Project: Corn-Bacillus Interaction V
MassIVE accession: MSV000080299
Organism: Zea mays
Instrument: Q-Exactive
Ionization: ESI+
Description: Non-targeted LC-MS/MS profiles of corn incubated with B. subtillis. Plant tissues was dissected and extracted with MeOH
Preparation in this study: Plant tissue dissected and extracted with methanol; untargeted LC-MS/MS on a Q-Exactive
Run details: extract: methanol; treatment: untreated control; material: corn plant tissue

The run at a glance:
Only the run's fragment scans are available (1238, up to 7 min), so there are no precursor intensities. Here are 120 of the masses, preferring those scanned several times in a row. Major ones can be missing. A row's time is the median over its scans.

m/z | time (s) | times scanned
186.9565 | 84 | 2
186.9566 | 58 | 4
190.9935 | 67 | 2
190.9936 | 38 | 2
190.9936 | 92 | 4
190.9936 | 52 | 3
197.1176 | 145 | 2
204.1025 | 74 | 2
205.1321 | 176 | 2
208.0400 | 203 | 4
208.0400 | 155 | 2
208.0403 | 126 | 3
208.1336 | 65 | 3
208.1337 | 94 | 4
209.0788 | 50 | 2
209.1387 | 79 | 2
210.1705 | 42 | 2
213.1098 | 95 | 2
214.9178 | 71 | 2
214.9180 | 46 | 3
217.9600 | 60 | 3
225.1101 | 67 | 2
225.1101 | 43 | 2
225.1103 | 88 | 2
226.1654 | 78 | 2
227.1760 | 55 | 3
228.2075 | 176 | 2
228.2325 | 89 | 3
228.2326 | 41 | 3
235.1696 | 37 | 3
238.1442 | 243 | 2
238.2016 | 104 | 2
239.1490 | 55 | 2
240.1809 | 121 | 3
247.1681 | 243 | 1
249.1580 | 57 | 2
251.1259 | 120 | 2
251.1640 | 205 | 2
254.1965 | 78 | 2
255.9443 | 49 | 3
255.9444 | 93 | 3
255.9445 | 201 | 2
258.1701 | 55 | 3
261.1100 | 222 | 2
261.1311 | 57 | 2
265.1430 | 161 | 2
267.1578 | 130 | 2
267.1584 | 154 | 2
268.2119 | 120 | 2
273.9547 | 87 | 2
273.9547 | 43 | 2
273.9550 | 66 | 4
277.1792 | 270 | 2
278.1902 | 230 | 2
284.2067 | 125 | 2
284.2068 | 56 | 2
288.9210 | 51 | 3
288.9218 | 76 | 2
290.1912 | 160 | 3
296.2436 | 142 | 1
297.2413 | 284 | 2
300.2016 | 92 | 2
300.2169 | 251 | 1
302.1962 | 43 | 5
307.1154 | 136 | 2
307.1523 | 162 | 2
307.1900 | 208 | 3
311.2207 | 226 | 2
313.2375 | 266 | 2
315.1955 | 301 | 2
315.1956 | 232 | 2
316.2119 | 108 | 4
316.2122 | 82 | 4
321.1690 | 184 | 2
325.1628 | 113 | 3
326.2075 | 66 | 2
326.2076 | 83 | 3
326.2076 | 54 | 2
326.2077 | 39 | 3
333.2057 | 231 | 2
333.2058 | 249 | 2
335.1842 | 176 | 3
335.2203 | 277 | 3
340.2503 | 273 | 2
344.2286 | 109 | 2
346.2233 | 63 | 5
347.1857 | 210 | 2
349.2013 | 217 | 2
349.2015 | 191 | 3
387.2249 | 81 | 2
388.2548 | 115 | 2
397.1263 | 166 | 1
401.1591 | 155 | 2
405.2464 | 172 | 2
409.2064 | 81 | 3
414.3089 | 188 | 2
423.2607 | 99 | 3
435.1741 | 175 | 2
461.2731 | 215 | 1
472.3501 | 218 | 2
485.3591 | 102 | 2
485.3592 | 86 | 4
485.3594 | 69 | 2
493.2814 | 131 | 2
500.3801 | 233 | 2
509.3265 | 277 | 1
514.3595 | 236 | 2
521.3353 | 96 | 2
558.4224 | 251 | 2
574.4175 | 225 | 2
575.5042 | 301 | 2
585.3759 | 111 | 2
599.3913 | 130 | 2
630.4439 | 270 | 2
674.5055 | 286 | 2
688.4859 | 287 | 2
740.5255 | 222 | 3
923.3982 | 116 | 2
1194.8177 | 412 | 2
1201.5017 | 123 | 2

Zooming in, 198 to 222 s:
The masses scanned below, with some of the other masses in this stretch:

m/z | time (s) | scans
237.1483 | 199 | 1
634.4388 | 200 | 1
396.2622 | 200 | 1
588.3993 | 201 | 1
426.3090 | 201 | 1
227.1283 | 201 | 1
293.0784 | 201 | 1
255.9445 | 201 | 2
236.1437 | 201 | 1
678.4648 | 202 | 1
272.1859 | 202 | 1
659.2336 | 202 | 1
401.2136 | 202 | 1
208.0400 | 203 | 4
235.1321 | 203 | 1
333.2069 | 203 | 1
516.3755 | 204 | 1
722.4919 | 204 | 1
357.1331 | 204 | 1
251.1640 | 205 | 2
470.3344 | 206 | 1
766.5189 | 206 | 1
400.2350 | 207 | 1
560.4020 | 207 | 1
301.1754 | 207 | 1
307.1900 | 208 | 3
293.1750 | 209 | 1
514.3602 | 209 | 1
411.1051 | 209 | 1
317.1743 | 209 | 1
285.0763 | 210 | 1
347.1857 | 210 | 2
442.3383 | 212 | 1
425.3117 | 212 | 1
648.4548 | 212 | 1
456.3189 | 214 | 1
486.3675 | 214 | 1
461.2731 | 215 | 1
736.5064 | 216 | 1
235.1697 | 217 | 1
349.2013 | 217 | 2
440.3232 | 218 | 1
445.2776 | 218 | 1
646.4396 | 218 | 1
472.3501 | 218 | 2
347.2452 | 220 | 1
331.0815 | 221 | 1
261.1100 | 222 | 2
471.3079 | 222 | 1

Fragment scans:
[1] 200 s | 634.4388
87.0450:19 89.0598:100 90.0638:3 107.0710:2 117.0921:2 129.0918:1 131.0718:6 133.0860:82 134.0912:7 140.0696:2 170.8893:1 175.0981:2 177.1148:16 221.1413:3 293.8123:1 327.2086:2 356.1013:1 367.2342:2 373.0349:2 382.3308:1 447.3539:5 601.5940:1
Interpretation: Ion formula probably C29H64NO13+. (p = 0.66).
Candidates for C29H60O13 [M+NH4]+, with the chance of each: CC(CO)OCC(C)OCC(C)OCC(C)OCC(C)OCCOCCOCCOCCOCCOCCOCCO (in silico) (13%); CCC(C)COCCOCCOCCOCCOCCOCCOCCOCCOCCOCCOCCOCCO (4%); something else (83%)
Annotated peaks: 177.1148 C11H15NO+•; 133.0860 C6H13O3+; 89.0598 C4H9O2+; 87.0450 C4H7O2+

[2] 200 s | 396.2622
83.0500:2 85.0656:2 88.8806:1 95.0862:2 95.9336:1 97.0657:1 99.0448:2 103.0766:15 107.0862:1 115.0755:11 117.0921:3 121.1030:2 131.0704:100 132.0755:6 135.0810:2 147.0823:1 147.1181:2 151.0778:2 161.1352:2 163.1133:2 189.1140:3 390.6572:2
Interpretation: Ion formula probably C18H38NO8+. (p = 0.65).
Annotated peaks: 131.0704 C6H11O3+; 115.0755 C6H11O2+

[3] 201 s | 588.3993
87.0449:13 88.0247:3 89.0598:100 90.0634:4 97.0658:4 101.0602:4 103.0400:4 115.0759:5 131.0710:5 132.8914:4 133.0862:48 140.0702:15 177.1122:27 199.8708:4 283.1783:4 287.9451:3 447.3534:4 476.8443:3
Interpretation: Likely formula C27H54O12 ([M+NH4]+, ion C27H58NO12+). (p = 0.89).
Candidates for C27H54O12 [M+NH4]+, with the chance of each: CC(C)OCCOCCOCCOCCOCCOCCOCCOCCOCCOCC(=O)OC(C)(C)C (19%); something else (81%)
Annotated peaks: 177.1122 C8H17O4+; 133.0862 C6H13O3+; 131.0710 C6H11O3+; 115.0759 C6H11O2+; 97.0658 C6H9O+; 89.0598 C4H9O2+; 87.0449 C4H7O2+

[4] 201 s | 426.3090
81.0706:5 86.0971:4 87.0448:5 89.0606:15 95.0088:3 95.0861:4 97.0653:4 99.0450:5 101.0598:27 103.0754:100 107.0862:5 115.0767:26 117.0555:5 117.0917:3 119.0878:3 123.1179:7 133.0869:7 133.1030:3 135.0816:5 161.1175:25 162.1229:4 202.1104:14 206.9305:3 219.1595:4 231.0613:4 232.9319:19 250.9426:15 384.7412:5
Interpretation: Low-mass fragments fit 161.1175 C8H17O3+, 117.0555 C5H9O3+, 107.0862 C8H11+, 101.0598 C5H9O2+, 99.0450 C5H7O2+, 89.0606 C4H9O2+, 87.0448 C4H7O2+, 81.0706 C6H9+. Often a marker: 89.0606 (polyethylene glycol unit); isomers are possible.

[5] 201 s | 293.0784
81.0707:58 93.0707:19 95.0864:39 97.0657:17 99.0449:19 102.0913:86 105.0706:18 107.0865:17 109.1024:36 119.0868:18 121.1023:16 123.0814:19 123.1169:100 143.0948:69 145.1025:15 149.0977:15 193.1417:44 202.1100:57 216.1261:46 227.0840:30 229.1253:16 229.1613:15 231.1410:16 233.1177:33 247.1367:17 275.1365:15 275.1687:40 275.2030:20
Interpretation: Low-mass fragments fit 123.1169 C9H15+, 123.0814 C8H11O+, 107.0865 C8H11+, 105.0706 C8H9+, 99.0449 C5H7O2+, 97.0657 C6H9O+, 95.0864 C7H11+, 93.0707 C7H9+, 81.0707 C6H9+.

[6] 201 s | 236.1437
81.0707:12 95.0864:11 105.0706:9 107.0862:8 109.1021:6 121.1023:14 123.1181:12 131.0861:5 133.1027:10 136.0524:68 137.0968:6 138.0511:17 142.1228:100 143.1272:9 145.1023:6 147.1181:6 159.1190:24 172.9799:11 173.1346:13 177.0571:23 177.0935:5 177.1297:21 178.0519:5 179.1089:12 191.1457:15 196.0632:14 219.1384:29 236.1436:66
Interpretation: Low-mass fragments fit 142.1228 C8H16NO+, 131.0861 C10H11+, 109.1021 C8H13+, 105.0706 C8H9+, 95.0864 C7H11+, 81.0707 C6H9+.

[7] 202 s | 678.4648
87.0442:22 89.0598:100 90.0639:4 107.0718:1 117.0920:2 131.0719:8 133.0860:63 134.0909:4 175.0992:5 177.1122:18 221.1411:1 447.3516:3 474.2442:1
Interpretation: Likely formula C31H64O14 ([M+NH4]+, ion C31H68NO14+). This scan alone may not settle the call. (p = 0.88).
Annotated peaks: 177.1122 C8H17O4+; 133.0860 C6H13O3+; 89.0598 C4H9O2+; 87.0442 C4H7O2+

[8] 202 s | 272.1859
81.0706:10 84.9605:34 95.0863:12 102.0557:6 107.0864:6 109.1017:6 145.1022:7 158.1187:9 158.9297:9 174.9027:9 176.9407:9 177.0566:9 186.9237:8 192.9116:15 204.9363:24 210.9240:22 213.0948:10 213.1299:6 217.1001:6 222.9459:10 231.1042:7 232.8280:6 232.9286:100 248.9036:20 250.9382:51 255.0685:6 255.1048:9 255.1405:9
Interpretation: Likely inorganic or metal-containing ion. (p = 0.80)

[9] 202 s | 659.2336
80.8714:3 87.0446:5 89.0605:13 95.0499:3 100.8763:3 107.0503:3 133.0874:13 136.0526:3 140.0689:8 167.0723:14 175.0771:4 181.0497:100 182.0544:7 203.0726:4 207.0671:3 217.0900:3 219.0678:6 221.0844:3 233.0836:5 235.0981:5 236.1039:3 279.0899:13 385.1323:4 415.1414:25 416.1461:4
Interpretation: Likely formula C33H38O14 ([M+H]+, ion C33H39O14+). This scan alone may not settle the call. (p = 0.71).
Annotated peaks: 415.1414 C22H23O8+; 385.1323 C14H25O12+; 181.0497 C9H9O4+; 89.0605 C4H9O2+; 87.0446 C4H7O2+

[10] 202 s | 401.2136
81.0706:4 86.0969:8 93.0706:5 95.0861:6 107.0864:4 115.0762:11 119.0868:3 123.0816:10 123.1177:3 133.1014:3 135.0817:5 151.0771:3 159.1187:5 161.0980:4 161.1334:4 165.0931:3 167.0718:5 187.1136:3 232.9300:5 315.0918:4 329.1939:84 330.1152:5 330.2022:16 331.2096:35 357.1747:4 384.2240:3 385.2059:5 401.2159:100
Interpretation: Low-mass fragments fit 115.0762 C6H11O2+, 107.0864 C8H11+, 95.0861 C7H11+, 93.0706 C7H9+, 86.0969 C5H12N+, 81.0706 C6H9+.

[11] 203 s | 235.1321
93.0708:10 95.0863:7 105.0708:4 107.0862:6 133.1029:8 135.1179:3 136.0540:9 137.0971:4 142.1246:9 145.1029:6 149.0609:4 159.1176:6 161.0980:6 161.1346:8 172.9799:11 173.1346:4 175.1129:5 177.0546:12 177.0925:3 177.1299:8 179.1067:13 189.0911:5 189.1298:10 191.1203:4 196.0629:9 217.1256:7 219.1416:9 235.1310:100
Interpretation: Precursor loses C2H6O to 189.0911. Low-mass fragments fit 159.1176 C12H15+, 107.0862 C8H11+, 105.0708 C8H9+, 95.0863 C7H11+, 93.0708 C7H9+.

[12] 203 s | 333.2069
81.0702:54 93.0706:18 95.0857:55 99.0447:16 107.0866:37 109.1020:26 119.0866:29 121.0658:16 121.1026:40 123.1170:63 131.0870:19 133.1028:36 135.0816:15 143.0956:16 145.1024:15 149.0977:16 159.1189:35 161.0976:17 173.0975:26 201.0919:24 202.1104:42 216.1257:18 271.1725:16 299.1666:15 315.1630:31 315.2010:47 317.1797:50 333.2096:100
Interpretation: Low-mass fragments fit 123.1170 C9H15+, 121.0658 C8H9O+, 109.1020 C8H13+, 99.0447 C5H7O2+, 95.0857 C7H11+, 93.0706 C7H9+, 81.0702 C6H9+.

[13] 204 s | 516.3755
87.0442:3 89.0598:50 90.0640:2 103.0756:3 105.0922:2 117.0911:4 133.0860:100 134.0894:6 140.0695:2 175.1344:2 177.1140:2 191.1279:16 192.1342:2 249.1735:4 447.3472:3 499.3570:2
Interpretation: Ion formula probably C24H54NO10+. (p = 0.75).
Candidates for C24H50O10 [M+NH4]+, with the chance of each: CC(CO)OCC(C)OCC(C)OCC(C)OCC(C)OCC(C)OCCOCCOCCO (in silico) (15%); something else (85%)
Annotated peaks: 191.1279 C9H19O4+; 133.0860 C6H13O3+; 117.0911 C6H13O2+; 89.0598 C4H9O2+

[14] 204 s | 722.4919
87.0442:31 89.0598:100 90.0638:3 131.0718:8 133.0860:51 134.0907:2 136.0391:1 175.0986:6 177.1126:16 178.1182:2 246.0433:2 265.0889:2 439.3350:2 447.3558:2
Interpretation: Low-mass fragments fit 89.0598 C4H9O2+, 87.0442 C4H7O2+. Often a marker: 89.0598 (polyethylene glycol unit); isomers are possible.

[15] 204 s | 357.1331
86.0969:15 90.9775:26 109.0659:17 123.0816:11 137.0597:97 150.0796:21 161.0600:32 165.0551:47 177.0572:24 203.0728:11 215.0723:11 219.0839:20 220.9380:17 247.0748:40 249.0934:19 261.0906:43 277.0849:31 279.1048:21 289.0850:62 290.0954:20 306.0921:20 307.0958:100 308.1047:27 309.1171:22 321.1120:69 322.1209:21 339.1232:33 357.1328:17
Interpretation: Candidate ion formulas, none certain: C12H25N2O8S+, score 0.21. Precursor loses H2O to 339.1232, 2 H2O to 321.1120. Low-mass fragments fit 86.0969 C5H12N+. Often a marker: 86.0969 (leucine or isoleucine immonium); isomers are possible.

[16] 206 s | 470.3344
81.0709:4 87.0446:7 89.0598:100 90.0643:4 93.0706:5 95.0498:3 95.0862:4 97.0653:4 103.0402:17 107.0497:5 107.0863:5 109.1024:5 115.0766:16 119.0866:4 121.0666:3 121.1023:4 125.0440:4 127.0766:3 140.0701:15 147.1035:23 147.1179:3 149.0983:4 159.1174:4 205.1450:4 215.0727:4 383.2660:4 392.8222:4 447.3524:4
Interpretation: Low-mass fragments fit 89.0598 C4H9O2+, 87.0446 C4H7O2+. Often a marker: 89.0598 (polyethylene glycol unit); isomers are possible.

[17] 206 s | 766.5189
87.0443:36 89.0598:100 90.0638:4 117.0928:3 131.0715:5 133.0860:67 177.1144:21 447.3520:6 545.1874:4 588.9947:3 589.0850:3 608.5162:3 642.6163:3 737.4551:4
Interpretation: Ion formula probably C35H76NO16+. (p = 0.87). Class: Organooxygen compounds.
Annotated peaks: 177.1144 C11H15NO+•; 133.0860 C6H13O3+; 89.0598 C4H9O2+; 87.0443 C4H7O2+

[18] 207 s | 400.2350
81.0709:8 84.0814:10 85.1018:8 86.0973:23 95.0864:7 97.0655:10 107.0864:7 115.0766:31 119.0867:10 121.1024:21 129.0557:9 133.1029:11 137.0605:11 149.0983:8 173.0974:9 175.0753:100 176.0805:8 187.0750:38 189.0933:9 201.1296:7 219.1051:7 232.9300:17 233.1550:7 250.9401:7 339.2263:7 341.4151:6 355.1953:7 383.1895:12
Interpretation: Ion formula probably C20H34NO7+. (p = 0.65).
Annotated peaks: 233.1550 C15H21O2+; 187.0750 C12H11O2+; 175.0753 C11H11O2+; 137.0605 C8H9O2+; 129.0557 C6H9O3+; 107.0864 C8H11+; 97.0655 C6H9O+; 95.0864 C7H11+; 85.1018 C6H13+; 81.0709 C6H9+

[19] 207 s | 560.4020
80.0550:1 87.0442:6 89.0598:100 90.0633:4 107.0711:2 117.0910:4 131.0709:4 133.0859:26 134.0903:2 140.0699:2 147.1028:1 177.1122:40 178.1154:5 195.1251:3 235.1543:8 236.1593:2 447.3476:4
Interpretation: Likely formula C26H54O11 ([M+NH4]+, ion C26H58NO11+). (p = 0.79).
Candidates for C26H54O11 [M+NH4]+, with the chance of each: CC(CO)OCC(C)OCC(C)OCC(C)OCC(C)OCC(C)OCCOCCOCCOCCO (in silico) (12%); CC(O)COC(C)COC(C)COC(C)COC(C)COC(C)COCCOCCOCCOCCO (in silico) (4%); something else (84%)
Annotated peaks: 235.1543 C11H23O5+; 177.1122 C8H17O4+; 133.0859 C6H13O3+; 131.0709 C6H11O3+; 117.0910 C6H13O2+; 89.0598 C4H9O2+; 87.0442 C4H7O2+

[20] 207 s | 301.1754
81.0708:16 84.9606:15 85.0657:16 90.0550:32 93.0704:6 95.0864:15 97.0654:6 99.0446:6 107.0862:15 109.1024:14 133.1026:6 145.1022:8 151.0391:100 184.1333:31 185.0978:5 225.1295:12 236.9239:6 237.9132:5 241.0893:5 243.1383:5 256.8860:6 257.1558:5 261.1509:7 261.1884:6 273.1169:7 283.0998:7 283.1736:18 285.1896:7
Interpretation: Low-mass fragments fit 107.0862 C8H11+, 99.0446 C5H7O2+, 97.0654 C6H9O+, 95.0864 C7H11+, 93.0704 C7H9+, 90.0550 C3H8NO2+, 85.0657 C5H9O+, 81.0708 C6H9+.

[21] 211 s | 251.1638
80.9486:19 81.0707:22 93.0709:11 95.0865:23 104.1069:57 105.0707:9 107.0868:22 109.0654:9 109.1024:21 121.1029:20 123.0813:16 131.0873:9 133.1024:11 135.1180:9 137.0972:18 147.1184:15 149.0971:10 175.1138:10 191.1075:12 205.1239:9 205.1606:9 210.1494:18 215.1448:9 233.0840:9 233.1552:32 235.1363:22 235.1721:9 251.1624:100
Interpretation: Low-mass fragments fit 123.0813 C8H11O+, 109.0654 C7H9O+, 105.0707 C8H9+, 104.1069 C5H14NO+, 95.0865 C7H11+, 81.0707 C6H9+. Often a marker: 104.1069 (choline); isomers are possible.

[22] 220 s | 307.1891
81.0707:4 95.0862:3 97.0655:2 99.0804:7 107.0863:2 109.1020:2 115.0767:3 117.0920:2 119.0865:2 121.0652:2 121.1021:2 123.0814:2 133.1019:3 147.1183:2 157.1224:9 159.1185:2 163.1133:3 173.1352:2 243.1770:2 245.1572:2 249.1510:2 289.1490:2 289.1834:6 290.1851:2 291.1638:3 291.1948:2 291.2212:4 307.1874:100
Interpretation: Low-mass fragments fit 123.0814 C8H11O+, 121.1021 C9H13+, 121.0652 C8H9O+, 117.0920 C6H13O2+, 109.1020 C8H13+, 107.0863 C8H11+, 97.0655 C6H9O+, 95.0862 C7H11+, 81.0707 C6H9+.

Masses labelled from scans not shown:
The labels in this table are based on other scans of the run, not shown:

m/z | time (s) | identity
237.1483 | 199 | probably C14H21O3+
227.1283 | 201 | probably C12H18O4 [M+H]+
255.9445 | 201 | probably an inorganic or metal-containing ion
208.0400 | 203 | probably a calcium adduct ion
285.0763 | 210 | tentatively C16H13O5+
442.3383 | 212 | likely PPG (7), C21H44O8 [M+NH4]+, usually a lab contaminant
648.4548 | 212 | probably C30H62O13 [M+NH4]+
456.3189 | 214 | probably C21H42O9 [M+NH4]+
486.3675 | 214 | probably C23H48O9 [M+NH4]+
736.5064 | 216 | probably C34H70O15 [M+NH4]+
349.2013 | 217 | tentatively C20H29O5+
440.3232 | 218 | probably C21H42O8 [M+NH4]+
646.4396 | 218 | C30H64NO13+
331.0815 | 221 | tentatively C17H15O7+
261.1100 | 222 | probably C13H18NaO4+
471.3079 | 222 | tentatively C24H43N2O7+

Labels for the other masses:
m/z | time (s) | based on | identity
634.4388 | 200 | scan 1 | tentatively C29H64NO13+, in a PEG-type series, so probably a contaminant
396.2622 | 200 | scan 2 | tentatively C18H38NO8+
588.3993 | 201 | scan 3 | probably C27H54O12 [M+NH4]+
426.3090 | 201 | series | likely a PEG-type polymer or detergent, in a series 44.026 Da apart in neutral mass
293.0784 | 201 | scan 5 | unknown
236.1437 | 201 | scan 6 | unknown
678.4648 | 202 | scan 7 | probably C31H64O14 [M+NH4]+, in a PEG-type series, so probably a contaminant
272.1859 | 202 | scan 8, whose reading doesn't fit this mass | unknown
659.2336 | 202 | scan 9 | probably C33H38O14 [M+H]+
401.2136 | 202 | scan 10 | unknown
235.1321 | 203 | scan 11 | unknown
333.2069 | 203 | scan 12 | unknown
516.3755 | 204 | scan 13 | tentatively C24H54NO10+
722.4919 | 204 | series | likely a PEG-type polymer or detergent, in a series 44.026 Da apart in neutral mass
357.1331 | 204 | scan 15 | unknown
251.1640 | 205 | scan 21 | unknown
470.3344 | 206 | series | likely a PEG-type polymer or detergent, in a series 44.026 Da apart in neutral mass
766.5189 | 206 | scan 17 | tentatively C35H76NO16+, in a PEG-type series, so probably a contaminant
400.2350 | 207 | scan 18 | tentatively C20H34NO7+
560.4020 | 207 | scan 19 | probably C26H54O11 [M+NH4]+
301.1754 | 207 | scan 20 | unknown
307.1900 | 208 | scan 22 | unknown
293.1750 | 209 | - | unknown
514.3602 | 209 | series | likely a PEG-type polymer or detergent, in a series 44.026 Da apart in neutral mass
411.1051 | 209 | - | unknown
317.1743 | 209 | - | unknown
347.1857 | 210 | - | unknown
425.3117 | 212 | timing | probably [M+H]+ of the molecule that gives 442.3383 (likely PPG (7)), usually a lab contaminant
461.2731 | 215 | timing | probably [M+Na]+ of the molecule that gives 456.3189 (C21H42O9)
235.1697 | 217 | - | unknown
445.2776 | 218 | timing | probably [M+Na]+ of the molecule that gives 440.3232 (C21H42O8)
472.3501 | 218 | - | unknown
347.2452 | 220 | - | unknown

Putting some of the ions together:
- At 212 s, 2 masses probably come from one molecule, likely PPG (7) (C21H44O8), usually a lab contaminant: 442.3383 [M+NH4]+ and 425.3117 [M+H]+.
- At 214 s, 2 masses probably come from one molecule, C21H42O9: 456.3189 [M+NH4]+ and 461.2731 [M+Na]+.
- At 218 s, 2 masses probably come from one molecule, C21H42O8: 440.3232 [M+NH4]+ and 445.2776 [M+Na]+.